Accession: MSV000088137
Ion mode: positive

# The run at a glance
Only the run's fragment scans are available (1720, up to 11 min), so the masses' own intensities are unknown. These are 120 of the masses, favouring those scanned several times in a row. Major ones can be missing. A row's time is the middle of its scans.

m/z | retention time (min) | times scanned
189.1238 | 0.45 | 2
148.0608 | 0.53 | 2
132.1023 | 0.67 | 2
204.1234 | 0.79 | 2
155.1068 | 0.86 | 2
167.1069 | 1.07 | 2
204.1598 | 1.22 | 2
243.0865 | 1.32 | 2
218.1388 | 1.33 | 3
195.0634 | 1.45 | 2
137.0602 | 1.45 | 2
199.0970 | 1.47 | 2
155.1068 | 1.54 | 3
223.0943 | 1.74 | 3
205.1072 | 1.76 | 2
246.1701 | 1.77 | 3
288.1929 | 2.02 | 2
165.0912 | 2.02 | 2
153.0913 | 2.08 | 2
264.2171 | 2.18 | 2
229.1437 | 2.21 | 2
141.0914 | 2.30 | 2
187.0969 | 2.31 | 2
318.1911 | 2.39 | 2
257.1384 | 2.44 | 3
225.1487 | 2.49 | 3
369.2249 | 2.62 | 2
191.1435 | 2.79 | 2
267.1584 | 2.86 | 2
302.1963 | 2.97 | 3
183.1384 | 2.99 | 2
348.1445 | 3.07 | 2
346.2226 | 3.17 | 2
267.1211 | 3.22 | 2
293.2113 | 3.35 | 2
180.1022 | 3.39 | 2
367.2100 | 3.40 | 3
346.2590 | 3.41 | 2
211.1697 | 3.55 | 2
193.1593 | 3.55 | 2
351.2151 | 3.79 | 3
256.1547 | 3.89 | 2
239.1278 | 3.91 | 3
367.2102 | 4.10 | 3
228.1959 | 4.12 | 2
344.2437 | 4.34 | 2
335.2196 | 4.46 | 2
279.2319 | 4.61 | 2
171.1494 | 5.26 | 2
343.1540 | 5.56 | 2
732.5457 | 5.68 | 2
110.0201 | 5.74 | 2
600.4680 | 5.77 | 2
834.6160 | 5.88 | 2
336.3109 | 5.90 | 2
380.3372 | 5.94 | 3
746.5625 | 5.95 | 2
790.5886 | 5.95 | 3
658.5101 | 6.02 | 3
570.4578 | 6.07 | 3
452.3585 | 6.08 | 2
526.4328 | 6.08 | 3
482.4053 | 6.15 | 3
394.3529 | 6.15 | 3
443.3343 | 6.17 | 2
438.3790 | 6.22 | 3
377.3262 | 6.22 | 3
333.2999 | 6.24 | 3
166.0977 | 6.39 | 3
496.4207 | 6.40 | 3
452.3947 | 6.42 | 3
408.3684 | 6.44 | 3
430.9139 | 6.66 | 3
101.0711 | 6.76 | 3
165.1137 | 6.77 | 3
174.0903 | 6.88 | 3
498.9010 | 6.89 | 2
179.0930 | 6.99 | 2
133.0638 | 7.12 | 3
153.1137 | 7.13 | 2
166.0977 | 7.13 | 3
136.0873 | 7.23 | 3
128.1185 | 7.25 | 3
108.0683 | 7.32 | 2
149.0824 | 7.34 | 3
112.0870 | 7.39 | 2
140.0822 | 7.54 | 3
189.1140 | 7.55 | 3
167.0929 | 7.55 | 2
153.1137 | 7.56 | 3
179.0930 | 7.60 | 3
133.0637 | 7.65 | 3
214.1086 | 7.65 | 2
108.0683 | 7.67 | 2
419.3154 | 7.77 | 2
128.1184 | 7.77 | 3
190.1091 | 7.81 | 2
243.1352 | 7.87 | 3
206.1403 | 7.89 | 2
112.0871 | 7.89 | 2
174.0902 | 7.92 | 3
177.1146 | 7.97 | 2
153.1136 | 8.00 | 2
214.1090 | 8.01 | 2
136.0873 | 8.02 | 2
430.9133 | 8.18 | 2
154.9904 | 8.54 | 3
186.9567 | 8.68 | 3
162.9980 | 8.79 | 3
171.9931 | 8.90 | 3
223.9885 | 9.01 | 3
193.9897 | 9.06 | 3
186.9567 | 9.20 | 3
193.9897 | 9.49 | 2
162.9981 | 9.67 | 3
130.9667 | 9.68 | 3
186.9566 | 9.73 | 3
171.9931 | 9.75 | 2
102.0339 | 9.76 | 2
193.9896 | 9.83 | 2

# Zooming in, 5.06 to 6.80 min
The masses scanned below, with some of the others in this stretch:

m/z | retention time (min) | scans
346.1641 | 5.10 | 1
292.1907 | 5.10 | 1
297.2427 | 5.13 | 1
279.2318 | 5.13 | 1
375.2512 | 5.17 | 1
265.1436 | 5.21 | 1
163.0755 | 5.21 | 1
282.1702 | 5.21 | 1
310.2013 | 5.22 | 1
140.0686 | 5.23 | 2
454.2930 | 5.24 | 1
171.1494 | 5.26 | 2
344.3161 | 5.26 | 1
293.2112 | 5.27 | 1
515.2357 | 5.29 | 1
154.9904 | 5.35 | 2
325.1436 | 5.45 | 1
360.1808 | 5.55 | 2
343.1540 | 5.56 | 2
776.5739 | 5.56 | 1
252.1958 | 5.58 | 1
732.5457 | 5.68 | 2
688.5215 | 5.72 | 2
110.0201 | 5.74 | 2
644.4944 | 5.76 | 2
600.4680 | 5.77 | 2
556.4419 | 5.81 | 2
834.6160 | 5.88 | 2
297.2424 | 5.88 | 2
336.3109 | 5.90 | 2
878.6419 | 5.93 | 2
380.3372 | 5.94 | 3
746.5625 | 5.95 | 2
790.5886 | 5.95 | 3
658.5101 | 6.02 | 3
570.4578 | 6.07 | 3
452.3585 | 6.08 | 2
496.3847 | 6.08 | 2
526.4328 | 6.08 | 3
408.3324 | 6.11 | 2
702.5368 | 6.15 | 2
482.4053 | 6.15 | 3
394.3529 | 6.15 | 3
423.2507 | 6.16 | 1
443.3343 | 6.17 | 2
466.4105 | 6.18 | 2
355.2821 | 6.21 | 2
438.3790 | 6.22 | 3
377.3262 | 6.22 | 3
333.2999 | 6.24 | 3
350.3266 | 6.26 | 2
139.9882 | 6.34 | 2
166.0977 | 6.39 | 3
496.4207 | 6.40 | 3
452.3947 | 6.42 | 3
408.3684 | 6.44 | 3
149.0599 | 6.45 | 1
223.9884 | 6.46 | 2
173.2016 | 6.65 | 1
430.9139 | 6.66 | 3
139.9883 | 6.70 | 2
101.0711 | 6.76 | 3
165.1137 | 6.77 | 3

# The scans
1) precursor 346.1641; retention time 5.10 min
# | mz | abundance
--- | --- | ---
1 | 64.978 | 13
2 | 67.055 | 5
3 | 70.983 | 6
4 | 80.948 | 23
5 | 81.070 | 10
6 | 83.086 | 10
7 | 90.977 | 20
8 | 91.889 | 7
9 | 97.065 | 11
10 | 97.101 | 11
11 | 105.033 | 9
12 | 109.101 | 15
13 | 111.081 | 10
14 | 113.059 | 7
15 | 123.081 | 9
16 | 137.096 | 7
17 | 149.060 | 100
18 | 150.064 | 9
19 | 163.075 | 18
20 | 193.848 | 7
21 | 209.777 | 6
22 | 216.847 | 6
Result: Ion C19H24NO5+, likely [M+NH4]+ of C19H20O5; structure open.
Fragment ions: 67.055 C5H7+; 81.070 C6H9+; 83.086 C6H11+; 97.065 C6H9O+; 97.101 C7H13+; 105.033 C7H5O+; 109.101 C8H13+; 111.081 C7H11O+; 113.059 C6H9O2+; 123.081 C8H11O+; 137.096 C9H13O+; 149.060 C9H9O2+; 163.075 C10H11O2+
Chance of each structure for C19H20O5 [M+NH4]+: 3-(2-benzoyloxyethoxy)propyl benzoate, O=C(OCCCOCCOC(=O)c1ccccc1)c1ccccc1 (0.16); 2-(2-benzoyloxypropoxy)ethyl benzoate, CC(COCCOC(=O)c1ccccc1)OC(=O)c1ccccc1 (0.08); not listed (0.76)

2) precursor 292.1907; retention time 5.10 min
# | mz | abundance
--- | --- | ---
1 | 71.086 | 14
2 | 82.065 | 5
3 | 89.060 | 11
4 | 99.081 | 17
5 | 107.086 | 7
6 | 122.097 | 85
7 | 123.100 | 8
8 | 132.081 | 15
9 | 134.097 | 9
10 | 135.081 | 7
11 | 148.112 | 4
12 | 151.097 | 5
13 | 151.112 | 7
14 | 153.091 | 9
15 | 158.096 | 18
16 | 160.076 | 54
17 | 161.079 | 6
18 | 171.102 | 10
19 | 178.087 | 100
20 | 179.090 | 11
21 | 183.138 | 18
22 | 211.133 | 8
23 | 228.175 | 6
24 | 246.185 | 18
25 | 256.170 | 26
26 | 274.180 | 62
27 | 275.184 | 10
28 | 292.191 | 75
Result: Ion C17H26NO3+, likely [M+H]+ of C17H25NO3; structure open.
Fragment ions: 71.086 C5H11+; 82.065 C5H8N+; 99.081 C6H11O+; 107.086 C8H11+; 122.097 C8H12N+; 132.081 C9H10N+; 134.097 C9H12N+; 135.081 C9H11O+; 148.112 C10H14N+; 151.112 C10H15O+; 153.091 C9H13O2+; 158.096 C11H12N+; 160.076 C10H10NO+; 171.102 C9H15O3+; 178.087 C10H12NO2+; 183.138 C11H19O2+; 211.133 C12H19O3+; 228.175 C16H22N+; 246.185 C16H24NO+; 256.170 C17H22NO+; 274.180 C17H24NO2+; 292.191 precursor

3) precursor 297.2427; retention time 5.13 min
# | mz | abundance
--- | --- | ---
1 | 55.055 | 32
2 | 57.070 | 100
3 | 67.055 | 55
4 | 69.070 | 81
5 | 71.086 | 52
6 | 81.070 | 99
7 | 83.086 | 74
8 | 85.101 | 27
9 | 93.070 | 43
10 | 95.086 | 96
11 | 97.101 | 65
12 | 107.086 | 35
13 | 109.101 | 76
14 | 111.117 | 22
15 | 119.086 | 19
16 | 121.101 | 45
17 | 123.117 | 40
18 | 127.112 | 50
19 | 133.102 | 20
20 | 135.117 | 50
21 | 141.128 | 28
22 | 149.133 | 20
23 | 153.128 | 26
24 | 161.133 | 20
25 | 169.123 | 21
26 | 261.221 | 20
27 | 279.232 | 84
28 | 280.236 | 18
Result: Composition C18H33O3+; not identified further.
Fragment ions: 55.055 C4H7+; 57.070 C4H9+; 67.055 C5H7+; 69.070 C5H9+; 71.086 C5H11+; 81.070 C6H9+; 83.086 C6H11+; 85.101 C6H13+; 93.070 C7H9+; 95.086 C7H11+; 97.101 C7H13+; 107.086 C8H11+; 109.101 C8H13+; 111.117 C8H15+; 119.086 C9H11+; 121.101 C9H13+; 123.117 C9H15+; 127.112 C8H15O+; 133.102 C10H13+; 135.117 C10H15+; 141.128 C9H17O+; 149.133 C11H17+; 153.128 C10H17O+; 161.133 C12H17+; 169.123 C10H17O2+; 261.221 C18H29O+; 279.232 C18H31O2+

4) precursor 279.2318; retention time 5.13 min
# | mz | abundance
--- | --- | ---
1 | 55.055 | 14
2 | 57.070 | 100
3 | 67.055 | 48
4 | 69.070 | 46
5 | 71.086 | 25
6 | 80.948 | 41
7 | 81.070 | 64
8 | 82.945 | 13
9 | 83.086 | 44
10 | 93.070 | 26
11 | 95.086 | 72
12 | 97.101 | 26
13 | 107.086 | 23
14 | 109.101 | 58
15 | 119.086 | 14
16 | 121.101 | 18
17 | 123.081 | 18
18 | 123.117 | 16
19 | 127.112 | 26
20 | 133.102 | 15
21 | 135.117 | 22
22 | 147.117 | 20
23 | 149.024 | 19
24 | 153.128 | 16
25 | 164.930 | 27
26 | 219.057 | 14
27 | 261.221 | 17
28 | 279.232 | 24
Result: Composition C18H31O2+; not identified further. Likely class: Fatty Acyls.
Fragment ions: 55.055 C4H7+; 57.070 C4H9+; 67.055 C5H7+; 69.070 C5H9+; 71.086 C5H11+; 81.070 C6H9+; 83.086 C6H11+; 93.070 C7H9+; 95.086 C7H11+; 97.101 C7H13+; 107.086 C8H11+; 109.101 C8H13+; 119.086 C9H11+; 121.101 C9H13+; 123.081 C8H11O+; 123.117 C9H15+; 127.112 C8H15O+; 133.102 C10H13+; 135.117 C10H15+; 147.117 C11H15+; 153.128 C10H17O+; 261.221 C18H29O+; 279.232 precursor

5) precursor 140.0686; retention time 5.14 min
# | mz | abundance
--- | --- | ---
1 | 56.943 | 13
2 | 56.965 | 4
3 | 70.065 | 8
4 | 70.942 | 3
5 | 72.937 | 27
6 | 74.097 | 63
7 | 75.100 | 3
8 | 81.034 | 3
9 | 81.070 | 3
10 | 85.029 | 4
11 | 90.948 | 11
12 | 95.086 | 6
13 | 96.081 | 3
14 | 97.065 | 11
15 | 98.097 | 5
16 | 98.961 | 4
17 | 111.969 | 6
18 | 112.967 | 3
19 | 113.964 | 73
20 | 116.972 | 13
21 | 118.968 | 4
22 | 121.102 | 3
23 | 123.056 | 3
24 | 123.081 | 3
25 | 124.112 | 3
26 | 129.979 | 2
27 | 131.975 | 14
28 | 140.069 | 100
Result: Small ions: 70.065 C4H8N+.

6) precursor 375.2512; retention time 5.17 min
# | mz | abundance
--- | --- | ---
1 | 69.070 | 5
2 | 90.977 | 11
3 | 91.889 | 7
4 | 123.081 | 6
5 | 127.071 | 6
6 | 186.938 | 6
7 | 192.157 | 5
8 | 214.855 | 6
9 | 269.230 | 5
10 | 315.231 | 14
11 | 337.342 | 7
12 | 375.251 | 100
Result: Ion formula probably C21H36NaO4+.

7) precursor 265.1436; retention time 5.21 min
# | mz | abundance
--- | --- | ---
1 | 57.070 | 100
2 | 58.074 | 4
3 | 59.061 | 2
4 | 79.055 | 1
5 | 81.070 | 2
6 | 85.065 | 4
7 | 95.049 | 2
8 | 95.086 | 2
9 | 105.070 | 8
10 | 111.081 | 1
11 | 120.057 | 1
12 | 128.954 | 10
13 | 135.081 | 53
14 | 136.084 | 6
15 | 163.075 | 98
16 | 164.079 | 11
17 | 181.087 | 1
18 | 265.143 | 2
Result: Ion C15H21O4+, likely [M+H]+ of C15H20O4; structure open.
Fragment ions: 57.070 C4H9+; 105.070 C8H9+; 135.081 C9H11O+; 163.075 C10H11O2+; 265.143 precursor
Chance of each structure for C15H20O4 [M+H]+: Thellungianin G, CCC(C)C(=O)Oc1ccc(OC)cc1C1OC1C (0.29); not listed (0.71)

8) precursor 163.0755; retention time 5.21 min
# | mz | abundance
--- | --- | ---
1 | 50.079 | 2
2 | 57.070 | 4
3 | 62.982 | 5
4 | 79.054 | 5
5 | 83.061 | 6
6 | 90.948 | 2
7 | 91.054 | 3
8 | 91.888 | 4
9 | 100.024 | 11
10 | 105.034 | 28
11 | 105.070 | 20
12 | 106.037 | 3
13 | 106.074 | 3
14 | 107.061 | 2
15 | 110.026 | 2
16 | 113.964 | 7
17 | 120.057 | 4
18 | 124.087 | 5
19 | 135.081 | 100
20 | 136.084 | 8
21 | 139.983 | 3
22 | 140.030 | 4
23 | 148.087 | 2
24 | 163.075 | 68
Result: Composition C10H11O2+; not identified further.
Fragment ions: 79.054 C6H7+; 105.034 C7H5O+; 105.070 C8H9+; 135.081 C9H11O+; 163.075 precursor

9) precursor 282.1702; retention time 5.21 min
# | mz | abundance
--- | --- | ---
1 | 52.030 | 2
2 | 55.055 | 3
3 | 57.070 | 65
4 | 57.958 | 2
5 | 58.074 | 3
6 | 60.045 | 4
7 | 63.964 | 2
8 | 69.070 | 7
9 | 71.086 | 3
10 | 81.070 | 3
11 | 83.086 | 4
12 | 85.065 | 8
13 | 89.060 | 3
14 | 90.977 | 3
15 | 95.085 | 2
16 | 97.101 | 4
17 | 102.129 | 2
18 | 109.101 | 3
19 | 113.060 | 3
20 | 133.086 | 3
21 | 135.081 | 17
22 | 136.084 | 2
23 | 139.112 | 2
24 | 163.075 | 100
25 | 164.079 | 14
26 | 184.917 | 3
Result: Appears at about the same time as scan 7, and together they fit one molecule, C15H20O4, as [M+H]+ there and [M+NH4]+ here. That would make the ion C15H24NO4+.
Fragment ions: 57.070 C4H9+; 69.070 C5H9+; 85.065 C5H9O+; 135.081 C9H11O+; 163.075 C10H11O2+

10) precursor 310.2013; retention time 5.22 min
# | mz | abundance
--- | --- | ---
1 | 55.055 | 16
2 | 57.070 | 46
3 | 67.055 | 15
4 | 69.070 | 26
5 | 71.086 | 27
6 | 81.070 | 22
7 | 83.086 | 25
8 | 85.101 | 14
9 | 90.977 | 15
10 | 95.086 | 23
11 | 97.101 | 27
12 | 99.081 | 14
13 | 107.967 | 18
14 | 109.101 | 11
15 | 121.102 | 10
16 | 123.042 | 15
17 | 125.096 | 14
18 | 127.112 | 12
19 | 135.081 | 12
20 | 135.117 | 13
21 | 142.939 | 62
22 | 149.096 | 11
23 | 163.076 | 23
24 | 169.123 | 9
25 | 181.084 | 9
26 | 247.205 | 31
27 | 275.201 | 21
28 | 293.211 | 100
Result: Ion formula probably C17H28NO4+.
Fragment ions: 55.055 C4H7+; 57.070 C4H9+; 67.055 C5H7+; 69.070 C5H9+; 71.086 C5H11+; 81.070 C6H9+; 83.086 C6H11+; 85.101 C6H13+; 95.086 C7H11+; 97.101 C7H13+; 99.081 C6H11O+; 109.101 C8H13+; 121.102 C9H13+; 125.096 C8H13O+; 127.112 C8H15O+; 135.081 C9H11O+; 135.117 C10H15+; 149.096 C10H13O+; 163.076 C10H11O2+; 169.123 C10H17O2+

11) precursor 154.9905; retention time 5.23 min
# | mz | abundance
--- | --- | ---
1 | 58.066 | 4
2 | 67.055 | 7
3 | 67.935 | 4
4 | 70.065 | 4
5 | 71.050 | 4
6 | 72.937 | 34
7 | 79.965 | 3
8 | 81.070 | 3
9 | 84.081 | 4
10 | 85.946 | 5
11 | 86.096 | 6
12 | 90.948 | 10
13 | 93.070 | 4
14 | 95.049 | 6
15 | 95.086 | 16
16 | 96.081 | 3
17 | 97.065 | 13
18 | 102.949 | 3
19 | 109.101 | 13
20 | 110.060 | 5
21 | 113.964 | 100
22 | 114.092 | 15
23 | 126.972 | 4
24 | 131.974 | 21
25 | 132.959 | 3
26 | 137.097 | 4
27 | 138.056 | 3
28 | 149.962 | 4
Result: Likely iron adduct ion: FeC4H7N2O+.

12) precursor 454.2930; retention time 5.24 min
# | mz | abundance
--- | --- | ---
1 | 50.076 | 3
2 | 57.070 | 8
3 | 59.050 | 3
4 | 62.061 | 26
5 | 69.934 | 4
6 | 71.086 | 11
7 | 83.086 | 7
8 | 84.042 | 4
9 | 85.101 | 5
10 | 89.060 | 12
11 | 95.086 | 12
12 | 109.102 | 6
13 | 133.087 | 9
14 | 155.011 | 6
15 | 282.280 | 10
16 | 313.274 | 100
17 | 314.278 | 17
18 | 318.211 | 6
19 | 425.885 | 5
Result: LPE 16:0, C21H44NO7P, [M+H]+; lysophosphatidylethanolamine by its class-specific fragments.
Fragment ions: 57.070 C4H9+; 62.061 C2H8NO+; 71.086 C5H11+; 83.086 C6H11+; 85.101 C6H13+; 89.060 C4H9O2+; 95.086 C7H11+; 109.102 C8H13+; 133.087 C6H13O3+; 155.011 C3H8O5P+; 282.280 C18H36NO+; 313.274 C19H37O3+

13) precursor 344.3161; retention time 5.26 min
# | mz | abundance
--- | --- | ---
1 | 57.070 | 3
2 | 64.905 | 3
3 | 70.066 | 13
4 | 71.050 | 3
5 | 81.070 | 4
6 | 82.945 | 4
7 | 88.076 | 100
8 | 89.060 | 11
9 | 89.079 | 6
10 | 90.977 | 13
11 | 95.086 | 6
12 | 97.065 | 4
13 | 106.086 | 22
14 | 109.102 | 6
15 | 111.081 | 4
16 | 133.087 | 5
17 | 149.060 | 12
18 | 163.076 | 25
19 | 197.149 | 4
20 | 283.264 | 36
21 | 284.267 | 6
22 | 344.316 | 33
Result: [M+H]+ of C20H41NO3; a weak lead is N,N-bis(2-hydroxyethyl)hexadecanamide, CCCCCCCCCCCCCCCC(=O)N(CCO)CCO or something close to it. Likely class: Fatty Acyls.
Fragment ions: 70.066 C4H8N+; 81.070 C6H9+; 88.076 C4H10NO+; 95.086 C7H11+; 97.065 C6H9O+; 106.086 C4H12NO2+; 109.102 C8H13+; 111.081 C7H11O+; 283.264 C18H35O2+; 344.316 precursor

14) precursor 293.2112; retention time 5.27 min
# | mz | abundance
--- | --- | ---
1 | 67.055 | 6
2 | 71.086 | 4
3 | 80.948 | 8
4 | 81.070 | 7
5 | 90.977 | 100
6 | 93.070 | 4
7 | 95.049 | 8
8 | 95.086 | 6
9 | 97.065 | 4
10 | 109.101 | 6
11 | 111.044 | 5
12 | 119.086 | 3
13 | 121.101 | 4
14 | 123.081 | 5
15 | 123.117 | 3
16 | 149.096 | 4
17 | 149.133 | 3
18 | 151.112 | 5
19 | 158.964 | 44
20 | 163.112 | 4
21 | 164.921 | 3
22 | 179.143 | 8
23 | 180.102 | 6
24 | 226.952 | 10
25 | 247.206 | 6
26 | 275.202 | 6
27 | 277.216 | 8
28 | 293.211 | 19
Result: Composition C18H29O3+; not identified further. A better scan would help confirm this. Some main peaks are unassigned, so the spectrum may be mixed.

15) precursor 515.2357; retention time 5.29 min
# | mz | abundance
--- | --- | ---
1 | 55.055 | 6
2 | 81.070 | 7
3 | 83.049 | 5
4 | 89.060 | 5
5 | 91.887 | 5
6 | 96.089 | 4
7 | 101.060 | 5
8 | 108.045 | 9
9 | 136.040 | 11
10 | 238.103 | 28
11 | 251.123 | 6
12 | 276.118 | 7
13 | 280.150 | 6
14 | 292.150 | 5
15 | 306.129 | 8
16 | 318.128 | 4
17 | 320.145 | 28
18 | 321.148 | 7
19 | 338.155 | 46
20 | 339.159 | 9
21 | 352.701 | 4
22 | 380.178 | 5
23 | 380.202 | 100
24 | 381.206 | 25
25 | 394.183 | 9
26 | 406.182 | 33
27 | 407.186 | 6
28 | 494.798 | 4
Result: Ion C31H32FN2O4+, likely [M+H]+ of C31H31FN2O4; structure open.
Fragment ions: 55.055 C4H7+; 81.070 C6H9+; 83.049 C5H7O+; 101.060 C5H9O2+; 238.103 C16H13FN+; 251.123 C18H16F+; 276.118 C19H15FN+; 280.150 C19H19FN+; 292.150 C20H19FN+; 318.128 C24H16N+; 394.183 C24H25FNO3+
Chance of each structure for C31H31FN2O4 [M+H]+: CC(C)c1c(C(=O)Nc2ccc(O)cc2)c(-c2ccccc2)c(-c2ccc(F)cc2)n1CCCCC(=O)O (in silico) (0.16); not listed (0.84)

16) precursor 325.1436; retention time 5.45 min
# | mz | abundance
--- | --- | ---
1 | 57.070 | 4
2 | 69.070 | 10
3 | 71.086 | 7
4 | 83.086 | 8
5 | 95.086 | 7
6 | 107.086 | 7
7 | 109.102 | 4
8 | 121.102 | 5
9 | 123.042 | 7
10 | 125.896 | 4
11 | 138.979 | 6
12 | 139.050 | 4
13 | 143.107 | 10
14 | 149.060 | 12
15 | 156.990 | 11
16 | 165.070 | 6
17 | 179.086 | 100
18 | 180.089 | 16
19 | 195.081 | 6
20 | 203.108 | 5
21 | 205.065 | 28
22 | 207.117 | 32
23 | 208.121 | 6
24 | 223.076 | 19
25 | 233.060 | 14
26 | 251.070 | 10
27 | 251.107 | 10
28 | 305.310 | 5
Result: Ion C20H21O4+, likely [M+H]+ of C20H20O4; structure open.
Fragment ions: 57.070 C4H9+; 69.070 C5H9+; 71.086 C5H11+; 83.086 C6H11+; 95.086 C7H11+; 107.086 C8H11+; 109.102 C8H13+; 121.102 C9H13+; 143.107 C8H15O2+; 149.060 C9H9O2+; 165.070 C13H9+; 179.086 C14H11+; 195.081 C14H11O+; 205.065 C15H9O+; 207.117 C16H15+; 223.076 C15H11O2+; 251.070 C16H11O3+; 251.107 C17H15O2+
Chance of each structure for C20H20O4 [M+H]+: ethyl 9-(2-ethoxy-2-oxoethyl)fluorene-9-carboxylate, CCOC(=O)CC1(C(=O)OCC)c2ccccc2-c2ccccc21 (0.07); CCOC(=O)C1(C(=O)OCC)Cc2ccccc2-c2ccccc21 (in silico) (0.06); not listed (0.87)

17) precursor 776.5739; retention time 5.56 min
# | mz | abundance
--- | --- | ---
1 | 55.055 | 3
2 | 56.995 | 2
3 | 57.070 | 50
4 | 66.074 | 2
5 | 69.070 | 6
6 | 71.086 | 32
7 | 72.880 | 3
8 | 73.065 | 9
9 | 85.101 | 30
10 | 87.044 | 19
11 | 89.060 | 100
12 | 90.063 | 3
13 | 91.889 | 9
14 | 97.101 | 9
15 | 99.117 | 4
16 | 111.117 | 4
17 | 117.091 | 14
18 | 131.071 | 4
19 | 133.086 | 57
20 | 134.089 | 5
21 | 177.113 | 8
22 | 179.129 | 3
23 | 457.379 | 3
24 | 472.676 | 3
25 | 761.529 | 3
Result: Ion C38H82NO14+, likely [M+NH4]+ of C38H78O14; structure open. Likely class: Organooxygen compounds.
Fragment ions: 57.070 C4H9+; 69.070 C5H9+; 71.086 C5H11+; 73.065 C4H9O+; 85.101 C6H13+; 87.044 C4H7O2+; 89.060 C4H9O2+; 97.101 C7H13+; 99.117 C7H15+; 117.091 C6H13O2+; 131.071 C6H11O3+; 133.086 C6H13O3+; 177.113 C8H17O4+
Chance of each structure for C38H78O14 [M+NH4]+: CCCCCCCCCCCCOCCOCCOCCOCCOCCOCCOCCOCCOCCOCCOCCOCCOCCO (0.47); not listed (0.53)

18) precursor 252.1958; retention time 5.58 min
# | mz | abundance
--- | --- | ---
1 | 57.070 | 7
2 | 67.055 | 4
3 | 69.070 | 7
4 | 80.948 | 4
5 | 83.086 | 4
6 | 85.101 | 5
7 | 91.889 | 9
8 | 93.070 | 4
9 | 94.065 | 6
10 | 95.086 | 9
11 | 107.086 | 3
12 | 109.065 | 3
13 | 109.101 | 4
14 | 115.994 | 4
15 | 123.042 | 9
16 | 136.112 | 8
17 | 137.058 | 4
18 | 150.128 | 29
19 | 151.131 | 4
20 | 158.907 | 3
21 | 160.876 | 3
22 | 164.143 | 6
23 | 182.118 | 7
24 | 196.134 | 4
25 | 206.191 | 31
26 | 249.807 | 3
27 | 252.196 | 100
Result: Composition C15H26NO2+; not identified further.
Fragment ions: 57.070 C4H9+; 67.055 C5H7+; 69.070 C5H9+; 83.086 C6H11+; 85.101 C6H13+; 93.070 C7H9+; 94.065 C6H8N+; 95.086 C7H11+; 107.086 C8H11+; 109.065 C7H9O+; 109.101 C8H13+; 136.112 C9H14N+; 150.128 C10H16N+; 164.143 C11H18N+; 182.118 C10H16NO2+; 196.134 C11H18NO2+; 206.191 C14H24N+; 252.196 precursor

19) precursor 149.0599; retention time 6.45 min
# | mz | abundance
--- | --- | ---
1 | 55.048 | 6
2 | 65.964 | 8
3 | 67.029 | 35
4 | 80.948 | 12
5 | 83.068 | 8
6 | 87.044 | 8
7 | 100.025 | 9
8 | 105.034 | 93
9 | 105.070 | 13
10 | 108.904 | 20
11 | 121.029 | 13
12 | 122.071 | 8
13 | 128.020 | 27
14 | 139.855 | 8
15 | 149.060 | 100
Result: Ion C9H9O2+, likely [M+H]+ of C9H8O2; structure open.
Fragment ions: 105.034 C7H5O+; 105.070 C8H9+; 121.029 C7H5O2+; 149.060 precursor
Chance of each structure for C9H8O2 [M+H]+: Vinyl benzoate, C=COC(=O)c1ccccc1 (0.36); Sistopyrone, C=C=CCc1ccoc(=O)c1 (0.10); not listed (0.54)

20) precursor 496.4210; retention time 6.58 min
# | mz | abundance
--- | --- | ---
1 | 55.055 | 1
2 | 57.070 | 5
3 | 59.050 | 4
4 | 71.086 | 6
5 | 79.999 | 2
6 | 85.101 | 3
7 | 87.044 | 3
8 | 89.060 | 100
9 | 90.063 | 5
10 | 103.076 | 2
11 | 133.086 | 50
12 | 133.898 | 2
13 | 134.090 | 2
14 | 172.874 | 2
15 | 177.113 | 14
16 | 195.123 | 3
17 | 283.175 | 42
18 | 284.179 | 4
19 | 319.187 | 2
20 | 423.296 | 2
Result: Ion C26H58NO7+, likely [M+NH4]+ of C26H54O7; structure open. Likely class: Organooxygen compounds.
Fragment ions: 57.070 C4H9+; 59.050 C3H7O+; 71.086 C5H11+; 283.175 C12H27O7+

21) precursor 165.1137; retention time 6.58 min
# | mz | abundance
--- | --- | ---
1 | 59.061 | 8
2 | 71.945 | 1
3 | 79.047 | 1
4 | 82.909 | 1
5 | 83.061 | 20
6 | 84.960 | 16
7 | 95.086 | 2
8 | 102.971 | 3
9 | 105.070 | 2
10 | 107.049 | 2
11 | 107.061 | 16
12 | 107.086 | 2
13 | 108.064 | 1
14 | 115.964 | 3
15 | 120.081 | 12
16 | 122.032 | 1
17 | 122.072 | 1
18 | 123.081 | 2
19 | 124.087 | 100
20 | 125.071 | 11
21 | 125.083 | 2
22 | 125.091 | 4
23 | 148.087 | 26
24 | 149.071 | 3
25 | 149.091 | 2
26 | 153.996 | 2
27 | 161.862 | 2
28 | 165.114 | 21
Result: Composition C8H13N4+; not identified further.
Fragment ions: 59.061 C2H7N2+; 83.061 C4H7N2+; 107.061 C6H7N2+; 124.087 C6H10N3+; 148.087 C8H10N3+; 165.114 precursor

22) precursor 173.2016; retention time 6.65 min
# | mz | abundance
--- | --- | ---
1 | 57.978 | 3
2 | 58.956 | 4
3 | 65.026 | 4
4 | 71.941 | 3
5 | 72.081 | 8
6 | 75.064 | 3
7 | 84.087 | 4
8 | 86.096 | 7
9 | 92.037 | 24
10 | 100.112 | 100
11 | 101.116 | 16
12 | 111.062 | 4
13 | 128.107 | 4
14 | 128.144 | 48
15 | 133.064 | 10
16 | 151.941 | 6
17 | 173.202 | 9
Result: Ion C10H25N2+, likely [M+H]+ of C10H24N2; structure open. Likely class: Organonitrogen compounds.
Fragment ions: 72.081 C4H10N+; 86.096 C5H12N+; 100.112 C6H14N+; 128.144 C8H18N+; 173.202 precursor

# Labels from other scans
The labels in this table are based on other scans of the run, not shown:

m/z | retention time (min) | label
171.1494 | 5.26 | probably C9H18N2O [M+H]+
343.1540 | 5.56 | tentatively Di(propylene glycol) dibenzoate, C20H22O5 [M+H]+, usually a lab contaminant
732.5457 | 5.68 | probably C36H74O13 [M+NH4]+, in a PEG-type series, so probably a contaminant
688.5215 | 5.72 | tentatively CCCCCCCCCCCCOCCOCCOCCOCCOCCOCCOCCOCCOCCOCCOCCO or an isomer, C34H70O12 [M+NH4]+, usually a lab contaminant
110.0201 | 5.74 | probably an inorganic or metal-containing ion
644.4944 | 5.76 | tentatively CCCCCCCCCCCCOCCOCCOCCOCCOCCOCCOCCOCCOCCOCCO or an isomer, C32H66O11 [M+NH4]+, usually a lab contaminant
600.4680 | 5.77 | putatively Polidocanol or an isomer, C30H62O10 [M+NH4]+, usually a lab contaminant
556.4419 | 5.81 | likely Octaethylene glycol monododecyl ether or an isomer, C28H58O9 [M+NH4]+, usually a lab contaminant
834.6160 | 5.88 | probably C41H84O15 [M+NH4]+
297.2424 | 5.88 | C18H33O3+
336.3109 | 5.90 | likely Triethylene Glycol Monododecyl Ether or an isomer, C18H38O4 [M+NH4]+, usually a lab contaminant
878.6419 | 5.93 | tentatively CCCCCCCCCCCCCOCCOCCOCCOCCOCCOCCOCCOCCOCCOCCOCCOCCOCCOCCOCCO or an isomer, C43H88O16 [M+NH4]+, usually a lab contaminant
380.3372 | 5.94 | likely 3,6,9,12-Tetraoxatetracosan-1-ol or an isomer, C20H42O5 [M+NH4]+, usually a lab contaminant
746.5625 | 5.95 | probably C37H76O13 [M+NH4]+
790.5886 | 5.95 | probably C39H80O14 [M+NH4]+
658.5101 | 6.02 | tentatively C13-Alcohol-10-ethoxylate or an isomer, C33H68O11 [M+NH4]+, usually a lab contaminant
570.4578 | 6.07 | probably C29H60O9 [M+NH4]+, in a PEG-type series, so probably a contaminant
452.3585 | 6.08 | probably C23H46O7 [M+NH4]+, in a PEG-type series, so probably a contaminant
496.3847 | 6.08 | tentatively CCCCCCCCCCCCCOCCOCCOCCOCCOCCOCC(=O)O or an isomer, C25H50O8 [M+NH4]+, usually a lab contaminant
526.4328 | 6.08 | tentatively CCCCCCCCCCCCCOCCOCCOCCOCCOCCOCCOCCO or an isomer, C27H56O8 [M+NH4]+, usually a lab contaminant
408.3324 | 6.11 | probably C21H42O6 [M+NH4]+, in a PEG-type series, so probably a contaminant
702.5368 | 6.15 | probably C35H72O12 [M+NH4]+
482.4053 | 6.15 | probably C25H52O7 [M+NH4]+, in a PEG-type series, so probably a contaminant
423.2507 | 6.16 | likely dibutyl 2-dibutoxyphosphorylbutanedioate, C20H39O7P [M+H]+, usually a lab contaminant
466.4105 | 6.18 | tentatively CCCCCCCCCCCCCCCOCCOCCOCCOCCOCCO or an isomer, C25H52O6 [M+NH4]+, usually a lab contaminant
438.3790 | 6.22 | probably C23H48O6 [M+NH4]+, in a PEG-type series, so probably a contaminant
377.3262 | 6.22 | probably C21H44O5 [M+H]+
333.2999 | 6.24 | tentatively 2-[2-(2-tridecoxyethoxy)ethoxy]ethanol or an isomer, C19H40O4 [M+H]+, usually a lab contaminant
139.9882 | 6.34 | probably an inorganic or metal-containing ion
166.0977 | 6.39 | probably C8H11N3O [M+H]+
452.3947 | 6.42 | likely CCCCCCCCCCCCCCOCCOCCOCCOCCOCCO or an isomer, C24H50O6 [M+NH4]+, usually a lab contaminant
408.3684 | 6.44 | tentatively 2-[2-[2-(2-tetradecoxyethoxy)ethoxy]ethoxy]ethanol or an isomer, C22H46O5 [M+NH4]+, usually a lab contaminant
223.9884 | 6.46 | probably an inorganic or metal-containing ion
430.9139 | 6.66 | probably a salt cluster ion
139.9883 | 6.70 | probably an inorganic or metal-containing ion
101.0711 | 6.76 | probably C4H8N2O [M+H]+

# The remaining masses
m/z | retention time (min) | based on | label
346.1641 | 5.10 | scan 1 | probably C19H20O5 [M+NH4]+
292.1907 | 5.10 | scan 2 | probably C17H25NO3 [M+H]+
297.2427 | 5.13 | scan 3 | C18H33O3+
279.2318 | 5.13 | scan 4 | C18H31O2+
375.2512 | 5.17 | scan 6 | tentatively C21H36NaO4+
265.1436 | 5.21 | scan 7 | probably C15H20O4 [M+H]+
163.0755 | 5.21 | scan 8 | C10H11O2+
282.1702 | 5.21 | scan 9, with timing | probably [M+NH4]+ of the molecule that gives 265.1436 (C15H20O4)
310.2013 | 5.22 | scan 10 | tentatively C17H28NO4+
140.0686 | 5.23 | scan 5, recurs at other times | unlabelled (perhaps background, or a peak's tail)
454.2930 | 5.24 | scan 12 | LPE 16:0, C21H44NO7P [M+H]+
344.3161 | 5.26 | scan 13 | tentatively N,N-bis(2-hydroxyethyl)hexadecanamide or an isomer, C20H41NO3 [M+H]+, usually a lab contaminant
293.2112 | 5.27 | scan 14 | probably C18H29O3+ (the spectrum may be mixed)
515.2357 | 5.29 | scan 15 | probably C31H31FN2O4 [M+H]+
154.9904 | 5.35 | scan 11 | probably an iron adduct ion
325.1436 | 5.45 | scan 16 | probably C20H20O4 [M+H]+
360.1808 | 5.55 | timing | probably [M+NH4]+ of the molecule that gives 343.1540 (tentatively Di(propylene glycol) dibenzoate), usually a lab contaminant
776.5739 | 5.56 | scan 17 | probably C38H78O14 [M+NH4]+, in a PEG-type series, so probably a contaminant
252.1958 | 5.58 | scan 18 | C15H26NO2+
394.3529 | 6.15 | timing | probably [M+NH4]+ of the molecule that gives 377.3262 (C21H44O5)
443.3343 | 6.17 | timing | probably [M+Na]+ of the molecule that gives 438.3790 (C23H48O6), in a PEG-type series, so probably a contaminant
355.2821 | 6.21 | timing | probably [M+Na]+ of the molecule that gives 333.2999 (tentatively 2-[2-(2-tridecoxyethoxy)ethoxy]ethanol or an isomer), usually a lab contaminant
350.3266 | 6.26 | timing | probably [M+NH4]+ of the molecule that gives 333.2999 (tentatively 2-[2-(2-tridecoxyethoxy)ethoxy]ethanol or an isomer), usually a lab contaminant
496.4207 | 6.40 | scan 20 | probably C26H54O7 [M+NH4]+
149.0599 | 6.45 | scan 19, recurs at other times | probably C9H8O2 [M+H]+ (perhaps background, or a peak's tail)
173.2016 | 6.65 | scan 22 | probably C10H24N2 [M+H]+
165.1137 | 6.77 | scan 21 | C8H13N4+

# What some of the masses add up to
- At 5.21 min, 2 masses probably come from one molecule, C15H20O4: 265.1436 [M+H]+ and 282.1702 [M+NH4]+.
- At 5.56 min, 2 masses probably come from one molecule, tentatively Di(propylene glycol) dibenzoate (C20H22O5), usually a lab contaminant: 343.1540 [M+H]+ and 360.1808 [M+NH4]+.
- At 6.22 min, 2 masses probably come from one molecule, C23H48O6, in a PEG-type series, so probably a contaminant: 438.3790 [M+NH4]+ and 443.3343 [M+Na]+.
- At 6.22 min, 2 masses probably come from one molecule, C21H44O5: 377.3262 [M+H]+ and 394.3529 [M+NH4]+.
- At 6.24 min, 3 masses probably come from one molecule, tentatively 2-[2-(2-tridecoxyethoxy)ethoxy]ethanol or an isomer (C19H40O4), usually a lab contaminant: 333.2999 [M+H]+, 355.2821 [M+Na]+ and 350.3266 [M+NH4]+.